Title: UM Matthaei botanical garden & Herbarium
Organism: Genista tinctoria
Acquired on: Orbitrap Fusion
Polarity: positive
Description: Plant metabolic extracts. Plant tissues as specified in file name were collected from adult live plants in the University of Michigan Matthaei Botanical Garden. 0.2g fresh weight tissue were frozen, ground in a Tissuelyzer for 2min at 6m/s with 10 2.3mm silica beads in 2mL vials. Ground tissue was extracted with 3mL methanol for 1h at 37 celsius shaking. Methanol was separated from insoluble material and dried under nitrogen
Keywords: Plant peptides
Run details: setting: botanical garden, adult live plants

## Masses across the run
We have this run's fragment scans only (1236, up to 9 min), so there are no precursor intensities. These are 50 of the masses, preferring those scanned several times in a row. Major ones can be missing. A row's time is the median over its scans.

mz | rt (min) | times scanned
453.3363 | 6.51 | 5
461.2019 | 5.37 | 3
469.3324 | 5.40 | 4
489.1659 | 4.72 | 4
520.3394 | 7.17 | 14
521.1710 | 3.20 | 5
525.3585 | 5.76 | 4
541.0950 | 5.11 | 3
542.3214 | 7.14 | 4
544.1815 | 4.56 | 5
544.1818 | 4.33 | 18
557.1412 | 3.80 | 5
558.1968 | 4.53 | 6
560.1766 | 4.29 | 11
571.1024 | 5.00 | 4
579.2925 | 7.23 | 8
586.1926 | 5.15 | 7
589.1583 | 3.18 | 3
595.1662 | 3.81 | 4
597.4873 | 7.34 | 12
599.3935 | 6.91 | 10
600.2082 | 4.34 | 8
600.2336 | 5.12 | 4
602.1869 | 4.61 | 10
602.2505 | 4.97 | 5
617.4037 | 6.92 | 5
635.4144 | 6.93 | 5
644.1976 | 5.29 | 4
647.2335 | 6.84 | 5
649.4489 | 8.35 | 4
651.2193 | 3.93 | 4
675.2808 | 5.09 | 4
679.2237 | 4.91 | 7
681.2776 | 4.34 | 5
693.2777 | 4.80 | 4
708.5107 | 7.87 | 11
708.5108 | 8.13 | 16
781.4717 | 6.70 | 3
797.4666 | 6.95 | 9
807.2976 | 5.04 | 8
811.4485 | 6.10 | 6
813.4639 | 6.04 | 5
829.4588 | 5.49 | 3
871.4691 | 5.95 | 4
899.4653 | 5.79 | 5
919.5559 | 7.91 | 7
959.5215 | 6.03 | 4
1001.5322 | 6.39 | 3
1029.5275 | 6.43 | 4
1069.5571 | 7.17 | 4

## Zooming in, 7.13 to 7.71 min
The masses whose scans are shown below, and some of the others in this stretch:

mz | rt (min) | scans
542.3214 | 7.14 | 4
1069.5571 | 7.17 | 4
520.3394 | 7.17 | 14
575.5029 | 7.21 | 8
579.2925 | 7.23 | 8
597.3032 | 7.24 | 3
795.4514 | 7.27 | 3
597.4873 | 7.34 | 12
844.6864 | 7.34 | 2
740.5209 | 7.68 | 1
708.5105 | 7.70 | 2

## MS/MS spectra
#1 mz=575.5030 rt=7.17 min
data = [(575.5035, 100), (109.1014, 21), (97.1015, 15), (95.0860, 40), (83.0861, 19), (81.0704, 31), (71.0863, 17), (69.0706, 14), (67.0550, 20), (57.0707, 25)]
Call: Likely formula C37H68O5 ([M+H-H2O]+, ion C37H67O4+). Confidence 0.93. Class: Glycerolipids.
Assigned peaks: 57.0707: C4H9+; 67.0550: C5H7+; 69.0706: C5H9+; 71.0863: C5H11+; 81.0704: C6H9+; 83.0861: C6H11+; 95.0860: C7H11+; 97.1015: C7H13+; 109.1014: C8H13+; 575.5035: precursor

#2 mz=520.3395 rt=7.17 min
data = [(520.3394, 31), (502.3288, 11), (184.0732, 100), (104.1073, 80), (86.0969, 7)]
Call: Fragments are those of a lysophosphatidylcholine. Mass fits LPC 18:2, C26H50NO7P, as [M+H]+.
Assigned peaks: 86.0969: C5H12N+; 104.1073: C5H14NO+; 184.0732: C5H15NO4P+; 502.3288: C26H49NO6P+ (H2O lost); 520.3394: precursor

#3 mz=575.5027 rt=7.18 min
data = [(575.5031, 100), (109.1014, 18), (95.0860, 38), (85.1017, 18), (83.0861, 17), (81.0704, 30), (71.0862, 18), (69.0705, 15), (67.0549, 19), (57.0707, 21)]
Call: Likely formula C37H68O5 ([M+H-H2O]+, ion C37H67O4+). Confidence 0.94. Class: Glycerolipids.
Assigned peaks: 57.0707: C4H9+; 67.0549: C5H7+; 69.0705: C5H9+; 71.0862: C5H11+; 81.0704: C6H9+; 83.0861: C6H11+; 85.1017: C6H13+; 95.0860: C7H11+; 109.1014: C8H13+; 575.5031: precursor

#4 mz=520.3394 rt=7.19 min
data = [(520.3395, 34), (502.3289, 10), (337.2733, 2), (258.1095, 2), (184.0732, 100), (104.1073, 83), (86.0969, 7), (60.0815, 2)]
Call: Lipid: LPC 18:2 (C26H50NO7P, [M+H]+).
Assigned peaks: 86.0969: C5H12N+; 104.1073: C5H14NO+; 184.0732: C5H15NO4P+; 502.3289: C26H49NO6P+ (H2O lost); 520.3395: precursor

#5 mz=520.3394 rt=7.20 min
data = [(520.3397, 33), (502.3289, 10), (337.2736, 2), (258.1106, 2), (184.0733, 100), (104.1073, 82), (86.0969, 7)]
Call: Fragments are those of a lysophosphatidylcholine. Mass fits LPC 18:2, C26H50NO7P, as [M+H]+.
Assigned peaks: 86.0969: C5H12N+; 104.1073: C5H14NO+; 184.0733: C5H15NO4P+; 502.3289: C26H49NO6P+ (H2O lost); 520.3397: precursor

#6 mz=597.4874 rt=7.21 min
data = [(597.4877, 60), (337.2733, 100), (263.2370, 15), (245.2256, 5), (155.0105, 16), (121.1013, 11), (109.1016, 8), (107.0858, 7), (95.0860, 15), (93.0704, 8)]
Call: Ion formula C37H66NaO4+; adduct and structure open. Another ion of the same compound would help confirm this. Confidence 0.93.
Assigned peaks: 93.0704: C7H9+; 95.0860: C7H11+; 107.0858: C8H11+; 109.1016: C8H13+; 121.1013: C9H13+; 245.2256: C18H29+; 263.2370: C18H31O+; 597.4877: precursor

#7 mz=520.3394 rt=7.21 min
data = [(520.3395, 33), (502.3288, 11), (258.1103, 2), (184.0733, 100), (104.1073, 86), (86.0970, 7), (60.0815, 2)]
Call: Level 3: LPC 18:2 | C26H50NO7P | [M+H]+.
Assigned peaks: 86.0970: C5H12N+; 104.1073: C5H14NO+; 184.0733: C5H15NO4P+; 502.3288: C26H49NO6P+ (H2O lost); 520.3395: precursor

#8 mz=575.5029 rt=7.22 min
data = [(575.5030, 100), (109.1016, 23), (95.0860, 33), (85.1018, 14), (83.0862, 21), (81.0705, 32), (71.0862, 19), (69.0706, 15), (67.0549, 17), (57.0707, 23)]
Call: Likely formula C37H68O5 ([M+H-H2O]+, ion C37H67O4+). Confidence 0.95. Class: Glycerolipids.
Assigned peaks: 57.0707: C4H9+; 67.0549: C5H7+; 69.0706: C5H9+; 71.0862: C5H11+; 81.0705: C6H9+; 83.0862: C6H11+; 85.1018: C6H13+; 95.0860: C7H11+; 109.1016: C8H13+; 575.5030: precursor

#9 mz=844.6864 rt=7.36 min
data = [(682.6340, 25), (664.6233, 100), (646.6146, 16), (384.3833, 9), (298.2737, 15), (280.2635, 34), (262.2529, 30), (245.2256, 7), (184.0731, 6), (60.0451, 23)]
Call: Likely formula C48H93NO10 ([M+H]+, ion C48H94NO10+). Confidence 0.97. Class: Sphingolipids.
Assigned peaks: 60.0451: C2H6NO+; 245.2256: C18H29+; 262.2529: C18H32N+; 280.2635: C18H34NO+; 298.2737: C18H36NO2+; 384.3833: C24H50NO2+; 646.6146: C42H80NO3+ (C6H14O7 lost); 664.6233: C42H82NO4+ (C6H12O6 lost); 682.6340: C42H84NO5+ (C6H10O5 lost)

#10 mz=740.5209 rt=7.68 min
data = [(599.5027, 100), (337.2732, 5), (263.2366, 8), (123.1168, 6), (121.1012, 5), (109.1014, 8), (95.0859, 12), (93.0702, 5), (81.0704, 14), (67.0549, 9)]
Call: PE 36:4, C41H74NO8P, [M+H]+; phosphatidylethanolamine by its class-specific fragments. Sum composition; the individual chains are not resolved.
Assigned peaks: 67.0549: C5H7+; 81.0704: C6H9+; 93.0702: C7H9+; 95.0859: C7H11+; 109.1014: C8H13+; 121.1012: C9H13+; 123.1168: C9H15+; 263.2366: C18H31O+; 337.2732: C21H37O3+; 599.5027: C39H67O4+ (C2H8NO4P lost)

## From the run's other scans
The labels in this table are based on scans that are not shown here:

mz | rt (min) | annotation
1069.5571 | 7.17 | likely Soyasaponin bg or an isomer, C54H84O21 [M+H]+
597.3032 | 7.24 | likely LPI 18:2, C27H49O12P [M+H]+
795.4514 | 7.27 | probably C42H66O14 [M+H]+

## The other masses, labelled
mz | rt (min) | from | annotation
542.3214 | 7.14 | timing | probably [M+Na]+ of the molecule that gives 520.3394 (LPC 18:2)
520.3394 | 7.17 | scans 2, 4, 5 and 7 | LPC 18:2, C26H50NO7P [M+H]+
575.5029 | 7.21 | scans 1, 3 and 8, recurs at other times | probably C37H68O5 [M+H-H2O]+ (perhaps background, or a peak's tail)
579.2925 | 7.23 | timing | probably [M+H-H2O]+ of the molecule that gives 597.3032 (likely LPI 18:2)
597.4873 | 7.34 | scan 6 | probably C37H66NaO4+
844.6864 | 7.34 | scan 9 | probably C48H93NO10 [M+H]+
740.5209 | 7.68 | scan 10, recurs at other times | PE 36:4, C41H74NO8P [M+H]+ (perhaps background, or a peak's tail)
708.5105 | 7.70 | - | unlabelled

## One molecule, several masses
- At 7.17 min, 2 masses probably come from one molecule, LPC 18:2 (C26H50NO7P): 520.3394 [M+H]+ and 542.3214 [M+Na]+.
- At 7.24 min, 2 masses probably come from one molecule, likely LPI 18:2 (C27H49O12P): 597.3032 [M+H]+ and 579.2925 [M+H-H2O]+.